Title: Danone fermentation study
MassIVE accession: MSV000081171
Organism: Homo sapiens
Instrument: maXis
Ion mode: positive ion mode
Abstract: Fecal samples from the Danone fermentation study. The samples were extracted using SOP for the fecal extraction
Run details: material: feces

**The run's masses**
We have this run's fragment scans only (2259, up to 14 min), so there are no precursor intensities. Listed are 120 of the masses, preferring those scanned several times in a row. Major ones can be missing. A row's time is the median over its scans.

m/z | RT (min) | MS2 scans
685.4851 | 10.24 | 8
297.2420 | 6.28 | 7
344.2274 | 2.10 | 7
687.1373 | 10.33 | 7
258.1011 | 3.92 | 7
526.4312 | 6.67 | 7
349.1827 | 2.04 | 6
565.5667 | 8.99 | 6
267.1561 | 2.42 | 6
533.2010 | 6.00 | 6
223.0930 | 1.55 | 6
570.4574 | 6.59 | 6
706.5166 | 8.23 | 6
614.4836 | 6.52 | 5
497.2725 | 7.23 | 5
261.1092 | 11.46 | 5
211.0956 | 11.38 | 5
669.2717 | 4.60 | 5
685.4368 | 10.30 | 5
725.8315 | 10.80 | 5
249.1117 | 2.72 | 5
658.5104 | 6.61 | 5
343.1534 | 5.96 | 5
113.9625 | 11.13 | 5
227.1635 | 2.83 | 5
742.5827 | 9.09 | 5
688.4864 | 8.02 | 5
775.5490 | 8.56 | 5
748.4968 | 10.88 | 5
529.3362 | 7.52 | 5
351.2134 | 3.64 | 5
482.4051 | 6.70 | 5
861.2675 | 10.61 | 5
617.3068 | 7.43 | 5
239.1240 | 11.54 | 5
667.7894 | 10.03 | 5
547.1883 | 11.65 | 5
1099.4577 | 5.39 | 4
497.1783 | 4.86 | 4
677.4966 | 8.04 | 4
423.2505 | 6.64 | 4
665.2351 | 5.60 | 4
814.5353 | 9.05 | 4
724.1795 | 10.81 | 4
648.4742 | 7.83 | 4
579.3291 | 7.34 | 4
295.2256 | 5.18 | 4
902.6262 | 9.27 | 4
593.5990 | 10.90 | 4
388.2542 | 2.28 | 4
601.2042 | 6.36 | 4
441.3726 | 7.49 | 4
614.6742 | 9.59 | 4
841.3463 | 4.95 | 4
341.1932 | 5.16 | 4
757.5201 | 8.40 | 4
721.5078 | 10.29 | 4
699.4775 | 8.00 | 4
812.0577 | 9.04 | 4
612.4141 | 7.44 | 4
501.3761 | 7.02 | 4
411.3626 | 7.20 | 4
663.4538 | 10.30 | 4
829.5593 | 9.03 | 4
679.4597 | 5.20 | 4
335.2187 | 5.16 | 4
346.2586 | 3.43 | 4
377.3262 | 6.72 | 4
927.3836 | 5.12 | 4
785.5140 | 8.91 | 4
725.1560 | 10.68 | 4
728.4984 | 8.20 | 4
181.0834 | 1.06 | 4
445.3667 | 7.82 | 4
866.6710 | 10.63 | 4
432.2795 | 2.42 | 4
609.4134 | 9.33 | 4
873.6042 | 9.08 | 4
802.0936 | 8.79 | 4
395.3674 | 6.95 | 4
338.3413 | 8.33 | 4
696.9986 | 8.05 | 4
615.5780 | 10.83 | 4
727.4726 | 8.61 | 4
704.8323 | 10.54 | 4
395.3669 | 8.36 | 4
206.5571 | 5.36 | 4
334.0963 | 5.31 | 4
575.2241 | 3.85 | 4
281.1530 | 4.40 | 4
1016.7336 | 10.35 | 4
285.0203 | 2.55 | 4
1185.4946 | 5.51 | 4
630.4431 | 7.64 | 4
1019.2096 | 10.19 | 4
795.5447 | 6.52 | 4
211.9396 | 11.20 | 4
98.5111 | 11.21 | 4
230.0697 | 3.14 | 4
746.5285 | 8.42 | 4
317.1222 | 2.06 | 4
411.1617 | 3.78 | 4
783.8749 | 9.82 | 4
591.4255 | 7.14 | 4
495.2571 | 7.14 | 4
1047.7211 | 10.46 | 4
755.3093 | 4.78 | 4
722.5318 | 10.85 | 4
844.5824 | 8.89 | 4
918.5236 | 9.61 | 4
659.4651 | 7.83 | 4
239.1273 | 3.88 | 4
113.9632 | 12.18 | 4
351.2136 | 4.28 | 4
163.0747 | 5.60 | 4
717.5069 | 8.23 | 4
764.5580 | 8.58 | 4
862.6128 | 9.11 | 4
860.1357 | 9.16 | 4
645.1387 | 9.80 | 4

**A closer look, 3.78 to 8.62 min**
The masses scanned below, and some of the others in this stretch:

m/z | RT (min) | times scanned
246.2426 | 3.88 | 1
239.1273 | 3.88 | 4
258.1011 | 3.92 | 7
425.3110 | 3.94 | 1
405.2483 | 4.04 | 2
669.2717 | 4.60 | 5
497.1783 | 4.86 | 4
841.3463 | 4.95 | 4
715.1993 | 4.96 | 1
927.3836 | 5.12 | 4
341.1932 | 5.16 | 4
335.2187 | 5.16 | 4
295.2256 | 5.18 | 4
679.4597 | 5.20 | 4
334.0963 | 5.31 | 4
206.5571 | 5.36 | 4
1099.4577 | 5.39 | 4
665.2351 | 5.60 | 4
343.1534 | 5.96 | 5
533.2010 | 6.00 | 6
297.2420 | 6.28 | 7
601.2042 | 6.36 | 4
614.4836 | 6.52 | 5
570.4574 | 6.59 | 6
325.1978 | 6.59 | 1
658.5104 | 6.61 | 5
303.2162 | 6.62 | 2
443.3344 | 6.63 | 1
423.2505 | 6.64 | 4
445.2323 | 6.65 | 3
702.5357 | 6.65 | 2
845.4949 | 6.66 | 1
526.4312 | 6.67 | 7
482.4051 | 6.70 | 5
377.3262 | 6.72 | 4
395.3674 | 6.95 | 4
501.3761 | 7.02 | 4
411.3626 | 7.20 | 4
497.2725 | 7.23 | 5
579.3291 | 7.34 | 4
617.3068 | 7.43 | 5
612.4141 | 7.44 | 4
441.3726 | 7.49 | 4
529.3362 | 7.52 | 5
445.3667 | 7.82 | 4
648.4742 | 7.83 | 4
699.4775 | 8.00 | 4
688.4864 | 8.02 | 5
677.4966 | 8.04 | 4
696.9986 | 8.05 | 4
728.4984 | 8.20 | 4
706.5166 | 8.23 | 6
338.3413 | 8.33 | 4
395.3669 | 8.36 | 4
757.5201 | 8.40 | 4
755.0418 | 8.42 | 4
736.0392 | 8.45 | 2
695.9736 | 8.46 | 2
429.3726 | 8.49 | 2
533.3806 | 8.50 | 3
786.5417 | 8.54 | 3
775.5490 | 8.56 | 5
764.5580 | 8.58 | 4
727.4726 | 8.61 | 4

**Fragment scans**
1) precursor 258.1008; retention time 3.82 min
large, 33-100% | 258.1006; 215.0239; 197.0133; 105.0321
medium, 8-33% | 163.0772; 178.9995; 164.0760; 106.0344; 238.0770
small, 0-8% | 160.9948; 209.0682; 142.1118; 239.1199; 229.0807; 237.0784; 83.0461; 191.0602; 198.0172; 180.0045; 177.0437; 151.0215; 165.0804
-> Reads as calcium adduct ion (CaC10H20NO4+).

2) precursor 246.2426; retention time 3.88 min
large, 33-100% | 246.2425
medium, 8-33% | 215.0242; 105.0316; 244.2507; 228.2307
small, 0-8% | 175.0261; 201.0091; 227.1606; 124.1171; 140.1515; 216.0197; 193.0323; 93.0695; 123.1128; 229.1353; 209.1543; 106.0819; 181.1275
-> Best ion formula, uncertain: C14H32NO2+.

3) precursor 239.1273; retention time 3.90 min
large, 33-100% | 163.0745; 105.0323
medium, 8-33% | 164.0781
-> Ion C13H19O4+, likely [M+H]+ of C13H18O4; structure open. Class: Benzene and substituted derivatives. This scan alone may not settle the call.
Peak formulas, by exact mass:
  163.0745 C10H11O2+
Ranked candidates for C13H18O4 [M+H]+:
  1-(2-hydroxypropoxy)propan-2-yl benzoate, CC(O)COCC(C)OC(=O)c1ccccc1, p=17%
  1-(1-hydroxypropan-2-yloxy)propan-2-yl benzoate, CC(CO)OCC(C)OC(=O)c1ccccc1, p=8%
  2-(2-hydroxypropoxy)propyl benzoate, CC(O)COC(C)COC(=O)c1ccccc1, p=8%
  3-(3-hydroxypropoxy)propyl benzoate, O=C(OCCCOCCCO)c1ccccc1, p=5%
  2-(1-hydroxypropan-2-yloxy)propyl benzoate, CC(CO)OC(C)COC(=O)c1ccccc1, p=4%
  other, p=58%

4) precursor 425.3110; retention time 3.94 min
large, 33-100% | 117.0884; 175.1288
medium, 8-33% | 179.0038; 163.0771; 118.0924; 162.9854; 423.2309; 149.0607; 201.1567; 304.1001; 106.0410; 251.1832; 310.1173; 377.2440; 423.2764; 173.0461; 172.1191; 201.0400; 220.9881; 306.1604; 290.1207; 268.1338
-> Best ion formula, uncertain: C21H45O8+. Some main peaks are unassigned, so the spectrum may be mixed.

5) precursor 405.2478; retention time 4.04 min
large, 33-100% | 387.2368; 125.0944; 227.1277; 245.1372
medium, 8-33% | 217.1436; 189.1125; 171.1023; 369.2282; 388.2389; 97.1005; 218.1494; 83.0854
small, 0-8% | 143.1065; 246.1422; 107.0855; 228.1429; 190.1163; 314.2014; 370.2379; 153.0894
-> Best ion formula, uncertain: C20H37O8+.
Peak formulas, by exact mass:
  83.0854 C6H11+
  97.1005 C7H13+
  107.0855 C8H11+
  143.1065 C8H15O2+
  171.1023 C9H15O3+
  189.1125 C9H17O4+
  217.1436 C11H21O4+
  227.1277 C12H19O4+
  245.1372 C12H21O5+
  369.2282 C20H33O6+
  387.2368 C20H35O7+

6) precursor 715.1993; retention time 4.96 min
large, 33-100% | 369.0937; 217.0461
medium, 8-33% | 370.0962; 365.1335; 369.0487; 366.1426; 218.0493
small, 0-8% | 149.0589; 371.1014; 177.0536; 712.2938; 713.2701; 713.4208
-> Ranked ion formulas (unconfirmed): C33H35N2O16+ 0.12.

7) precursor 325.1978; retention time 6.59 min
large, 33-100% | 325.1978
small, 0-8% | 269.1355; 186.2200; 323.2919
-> Composition C16H30NaO5+; not identified further. Another ion of the same compound would help confirm this.

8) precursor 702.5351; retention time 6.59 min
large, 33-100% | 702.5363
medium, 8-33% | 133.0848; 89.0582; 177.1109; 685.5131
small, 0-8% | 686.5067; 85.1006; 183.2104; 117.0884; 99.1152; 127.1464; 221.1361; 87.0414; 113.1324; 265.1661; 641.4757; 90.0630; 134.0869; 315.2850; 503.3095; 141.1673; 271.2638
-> Best ion formula, uncertain: C35H76NO12+. This scan alone may not settle the call.
Peak formulas, by exact mass:
  85.1006 C6H13+
  113.1324 C8H17+
  133.0848 C6H13O3+
  177.1109 C8H17O4+
  183.2104 C13H27+
  271.2638 C17H35O2+
  686.5067 C34H72NO12+
  702.5363 precursor

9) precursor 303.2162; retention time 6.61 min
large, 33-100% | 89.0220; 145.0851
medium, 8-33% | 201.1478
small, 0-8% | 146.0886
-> Ion C16H31O5+, likely [M+H]+ of C16H30O5; structure open. Class: Fatty Acyls. This scan alone may not settle the call.
Peak formulas, by exact mass:
  145.0851 C7H13O3+
  201.1478 C11H21O3+
Ranked candidates for C16H30O5 [M+H]+:
  dibutyl 2-butoxybutanedioate, CCCCOC(=O)CC(OCCCC)C(=O)OCCCC, p=45%
  bis(2-methylpropyl) 2-(2-methylpropoxy)butanedioate, CC(C)COC(=O)CC(OCC(C)C)C(=O)OCC(C)C, p=13%
  other, p=42%

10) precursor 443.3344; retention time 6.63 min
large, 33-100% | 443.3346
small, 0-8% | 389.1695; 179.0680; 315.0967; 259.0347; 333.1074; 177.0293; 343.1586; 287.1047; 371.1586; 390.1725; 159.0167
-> Composition C23H48NaO6+; not identified further. Another ion of the same compound would help confirm this.

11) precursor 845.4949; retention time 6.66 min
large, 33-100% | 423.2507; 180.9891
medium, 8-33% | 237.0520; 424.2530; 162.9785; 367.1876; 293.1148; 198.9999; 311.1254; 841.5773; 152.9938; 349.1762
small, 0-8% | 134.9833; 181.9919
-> Best ion formula, uncertain: C40H79O14P2+.
Peak formulas, by exact mass:
  134.9833 C3H4O4P+
  152.9938 C3H6O5P+
  162.9785 C4H4O5P+
  180.9891 C4H6O6P+
  198.9999 C4H8O7P+
  237.0520 C8H14O6P+
  293.1148 C12H22O6P+
  311.1254 C12H24O7P+
  349.1762 C16H30O6P+
  367.1876 C16H32O7P+

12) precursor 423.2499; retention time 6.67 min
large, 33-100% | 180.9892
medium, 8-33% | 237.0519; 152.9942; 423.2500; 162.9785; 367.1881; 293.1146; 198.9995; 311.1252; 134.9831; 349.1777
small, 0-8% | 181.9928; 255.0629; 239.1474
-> [M+H]+ of C20H39O7P, probably dibutyl 2-dibutoxyphosphorylbutanedioate, CCCCOC(=O)CC(C(=O)OCCCC)P(=O)(OCCCC)OCCCC.
Peak formulas, by exact mass:
  134.9831 C3H4O4P+
  152.9942 C3H6O5P+
  162.9785 C4H4O5P+
  180.9892 C4H6O6P+
  198.9995 C4H8O7P+
  237.0519 C8H14O6P+
  255.0629 C8H16O7P+
  293.1146 C12H22O6P+
  311.1252 C12H24O7P+
  349.1777 C16H30O6P+
  367.1881 C16H32O7P+
  423.2500 precursor
Ranked candidates for C20H39O7P [M+H]+:
  dibutyl 2-dibutoxyphosphorylbutanedioate, CCCCOC(=O)CC(C(=O)OCCCC)P(=O)(OCCCC)OCCCC, p=76%
  other, p=24%

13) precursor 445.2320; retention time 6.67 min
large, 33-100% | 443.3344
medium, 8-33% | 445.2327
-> Appears at about the same time as scan 12, and the two masses fit one molecule, C20H39O7P, as [M+H]+ there and [M+Na]+ here. The ion is then C20H39NaO7P+.

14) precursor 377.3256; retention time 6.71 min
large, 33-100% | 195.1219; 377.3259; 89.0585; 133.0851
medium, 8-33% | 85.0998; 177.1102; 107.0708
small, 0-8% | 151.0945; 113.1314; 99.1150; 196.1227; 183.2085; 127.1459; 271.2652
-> Best ion formula, uncertain: C21H45O5+. Another ion of the same compound would help confirm this.
Peak formulas, by exact mass:
  107.0708 C4H11O3+
  113.1314 C8H17+
  195.1219 C8H19O5+
  377.3259 precursor

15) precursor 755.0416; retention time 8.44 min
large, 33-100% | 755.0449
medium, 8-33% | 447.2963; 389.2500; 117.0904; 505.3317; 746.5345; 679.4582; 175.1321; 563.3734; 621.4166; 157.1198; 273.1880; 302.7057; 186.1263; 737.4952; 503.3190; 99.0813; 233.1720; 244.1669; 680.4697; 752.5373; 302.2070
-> Not annotated.

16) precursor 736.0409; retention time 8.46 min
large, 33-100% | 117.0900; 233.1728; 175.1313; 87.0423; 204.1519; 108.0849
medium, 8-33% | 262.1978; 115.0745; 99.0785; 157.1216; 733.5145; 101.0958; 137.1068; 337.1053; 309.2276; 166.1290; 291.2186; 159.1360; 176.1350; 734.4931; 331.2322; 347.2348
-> By mass alone: 137.1068 C8H13N2+.

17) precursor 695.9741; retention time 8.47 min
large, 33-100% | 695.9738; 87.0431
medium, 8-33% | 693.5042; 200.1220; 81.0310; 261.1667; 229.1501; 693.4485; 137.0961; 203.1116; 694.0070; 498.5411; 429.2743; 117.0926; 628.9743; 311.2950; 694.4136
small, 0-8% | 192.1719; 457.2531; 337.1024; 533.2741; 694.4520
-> By mass alone: 137.0961 C9H13O+, 87.0431 C4H7O2+.

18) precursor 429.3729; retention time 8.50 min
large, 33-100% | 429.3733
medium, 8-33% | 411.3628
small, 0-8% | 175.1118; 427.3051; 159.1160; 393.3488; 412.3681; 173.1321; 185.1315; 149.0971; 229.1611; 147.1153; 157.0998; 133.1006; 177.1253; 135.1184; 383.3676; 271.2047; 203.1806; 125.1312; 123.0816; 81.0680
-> Ion C29H49O2+, likely [M+H]+ of C29H48O2; structure open.
Peak formulas, by exact mass:
  133.1006 C10H13+
  159.1160 C12H15+
  173.1321 C13H17+
  175.1118 C12H15O+
  185.1315 C14H17+
  271.2047 C19H27O+
  383.3676 C28H47+
  393.3488 C29H45+
  411.3628 C29H47O+
  429.3733 precursor
Ranked candidates for C29H48O2 [M+H]+:
  CCC(CCC(C)C1CCC2C3C(=O)C=C4CC(O)CCC4(C)C3CCC12C)C(C)C, p=12%
  CCC(CCC(C)C1CCC2C3C(C=O)=C4CC(O)CCC4(C)C3CCC12C)C(C)C, p=8%
  Stigmastane-3,6-dione, CCC(CCC(C)C1CCC2C3CC(=O)C4CC(=O)CCC4(C)C3CCC12C)C(C)C, p=4%
  other, p=76%

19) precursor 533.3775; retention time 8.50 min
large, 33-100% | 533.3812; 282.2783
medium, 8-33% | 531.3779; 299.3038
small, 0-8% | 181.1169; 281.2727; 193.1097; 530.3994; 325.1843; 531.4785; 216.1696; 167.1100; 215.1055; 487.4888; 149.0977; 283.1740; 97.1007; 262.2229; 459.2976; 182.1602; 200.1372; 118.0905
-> By mass alone: 97.1007 C7H13+.

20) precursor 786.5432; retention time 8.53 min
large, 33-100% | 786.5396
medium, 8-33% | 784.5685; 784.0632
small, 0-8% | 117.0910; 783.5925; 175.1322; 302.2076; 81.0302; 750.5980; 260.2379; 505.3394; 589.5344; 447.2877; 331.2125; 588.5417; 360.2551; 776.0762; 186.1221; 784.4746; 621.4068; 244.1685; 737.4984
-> Best ion formula, uncertain: C46H77NO7P+. This scan alone may not settle the call.

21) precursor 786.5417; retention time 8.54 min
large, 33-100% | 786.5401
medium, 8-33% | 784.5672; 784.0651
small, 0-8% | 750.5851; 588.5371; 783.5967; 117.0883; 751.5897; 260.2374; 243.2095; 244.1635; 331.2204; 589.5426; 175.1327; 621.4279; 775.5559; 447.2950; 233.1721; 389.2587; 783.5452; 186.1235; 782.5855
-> Best ion formula, uncertain: C46H77NO7P+. This scan alone may not settle the call.

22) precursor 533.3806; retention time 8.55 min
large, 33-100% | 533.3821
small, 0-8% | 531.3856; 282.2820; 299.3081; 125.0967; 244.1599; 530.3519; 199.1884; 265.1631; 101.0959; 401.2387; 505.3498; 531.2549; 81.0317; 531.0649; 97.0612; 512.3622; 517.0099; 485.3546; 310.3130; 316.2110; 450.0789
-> Precursor loses C2H4 to 505.3498. By mass alone: 125.0967 C8H13O+.

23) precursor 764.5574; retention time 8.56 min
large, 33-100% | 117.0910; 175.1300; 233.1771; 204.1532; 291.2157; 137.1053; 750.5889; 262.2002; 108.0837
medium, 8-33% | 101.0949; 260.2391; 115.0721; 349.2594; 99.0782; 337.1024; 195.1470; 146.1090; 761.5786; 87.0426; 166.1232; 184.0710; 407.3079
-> Best ion formula, uncertain: C44H79NO7P+. This scan alone may not settle the call.

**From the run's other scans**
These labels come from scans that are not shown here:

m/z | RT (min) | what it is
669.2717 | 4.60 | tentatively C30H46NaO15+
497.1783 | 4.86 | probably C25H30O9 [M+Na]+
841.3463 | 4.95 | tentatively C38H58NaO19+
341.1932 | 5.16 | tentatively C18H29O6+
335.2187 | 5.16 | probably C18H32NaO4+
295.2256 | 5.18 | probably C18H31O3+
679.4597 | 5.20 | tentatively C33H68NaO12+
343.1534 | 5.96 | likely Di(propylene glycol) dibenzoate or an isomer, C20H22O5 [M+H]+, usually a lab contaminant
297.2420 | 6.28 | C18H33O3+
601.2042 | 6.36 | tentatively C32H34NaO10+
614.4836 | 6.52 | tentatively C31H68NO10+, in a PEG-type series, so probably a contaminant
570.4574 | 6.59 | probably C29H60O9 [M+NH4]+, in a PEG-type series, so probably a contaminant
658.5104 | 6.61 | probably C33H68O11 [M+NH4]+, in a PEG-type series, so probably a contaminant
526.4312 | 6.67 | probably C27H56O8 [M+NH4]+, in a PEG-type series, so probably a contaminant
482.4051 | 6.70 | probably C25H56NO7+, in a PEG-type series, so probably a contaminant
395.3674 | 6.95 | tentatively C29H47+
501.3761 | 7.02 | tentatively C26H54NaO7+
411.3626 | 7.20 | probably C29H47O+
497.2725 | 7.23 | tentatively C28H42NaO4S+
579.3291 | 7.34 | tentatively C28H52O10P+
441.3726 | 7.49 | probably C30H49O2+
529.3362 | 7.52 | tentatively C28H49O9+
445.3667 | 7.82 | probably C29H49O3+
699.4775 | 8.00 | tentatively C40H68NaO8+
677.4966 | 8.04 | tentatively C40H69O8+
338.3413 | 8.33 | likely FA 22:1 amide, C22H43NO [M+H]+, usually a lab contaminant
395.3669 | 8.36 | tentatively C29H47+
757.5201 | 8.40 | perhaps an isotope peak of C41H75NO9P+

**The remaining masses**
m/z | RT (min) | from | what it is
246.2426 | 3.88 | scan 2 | tentatively C14H32NO2+
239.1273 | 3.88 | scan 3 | probably C13H18O4 [M+H]+
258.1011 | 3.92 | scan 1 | probably a calcium adduct ion
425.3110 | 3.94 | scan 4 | tentatively C21H45O8+ (the spectrum may be mixed)
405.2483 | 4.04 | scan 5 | tentatively C20H37O8+
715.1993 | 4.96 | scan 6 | unlabelled
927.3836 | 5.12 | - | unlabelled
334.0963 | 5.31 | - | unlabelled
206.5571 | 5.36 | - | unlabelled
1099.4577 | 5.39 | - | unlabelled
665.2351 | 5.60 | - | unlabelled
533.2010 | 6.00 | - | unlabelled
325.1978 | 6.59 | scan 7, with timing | probably [M+Na]+ of the molecule that gives 303.2162 (C16H30O5)
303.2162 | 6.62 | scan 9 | probably C16H30O5 [M+H]+
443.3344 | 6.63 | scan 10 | probably C23H48NaO6+
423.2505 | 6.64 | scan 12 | likely dibutyl 2-dibutoxyphosphorylbutanedioate, C20H39O7P [M+H]+, usually a lab contaminant
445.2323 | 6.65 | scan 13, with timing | probably [M+Na]+ of the molecule that gives 423.2505 (likely dibutyl 2-dibutoxyphosphorylbutanedioate), usually a lab contaminant
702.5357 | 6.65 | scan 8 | tentatively C35H76NO12+, in a PEG-type series, so probably a contaminant
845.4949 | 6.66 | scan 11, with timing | probably [2M+H]+ of the molecule that gives 423.2505 (likely dibutyl 2-dibutoxyphosphorylbutanedioate), usually a lab contaminant
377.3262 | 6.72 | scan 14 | tentatively C21H45O5+, in a PEG-type series, so probably a contaminant
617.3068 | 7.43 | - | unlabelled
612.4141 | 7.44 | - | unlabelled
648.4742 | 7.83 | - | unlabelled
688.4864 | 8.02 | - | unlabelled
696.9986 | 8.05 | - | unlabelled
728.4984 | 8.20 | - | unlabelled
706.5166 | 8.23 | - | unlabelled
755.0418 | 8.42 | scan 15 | unlabelled
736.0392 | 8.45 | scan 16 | unlabelled
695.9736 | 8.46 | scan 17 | unlabelled
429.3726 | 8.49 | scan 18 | probably C29H48O2 [M+H]+
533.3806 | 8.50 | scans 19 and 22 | unlabelled
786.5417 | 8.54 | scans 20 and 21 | tentatively C46H77NO7P+
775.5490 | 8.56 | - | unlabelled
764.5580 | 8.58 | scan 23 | tentatively C44H79NO7P+
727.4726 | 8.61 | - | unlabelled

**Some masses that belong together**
- At 6.62 min, 2 masses probably come from one molecule, C16H30O5: 303.2162 [M+H]+ and 325.1978 [M+Na]+.
- At 6.64 min, 3 masses probably come from one molecule, likely dibutyl 2-dibutoxyphosphorylbutanedioate (C20H39O7P), usually a lab contaminant: 423.2505 [M+H]+, 445.2323 [M+Na]+ and 845.4949 [2M+H]+.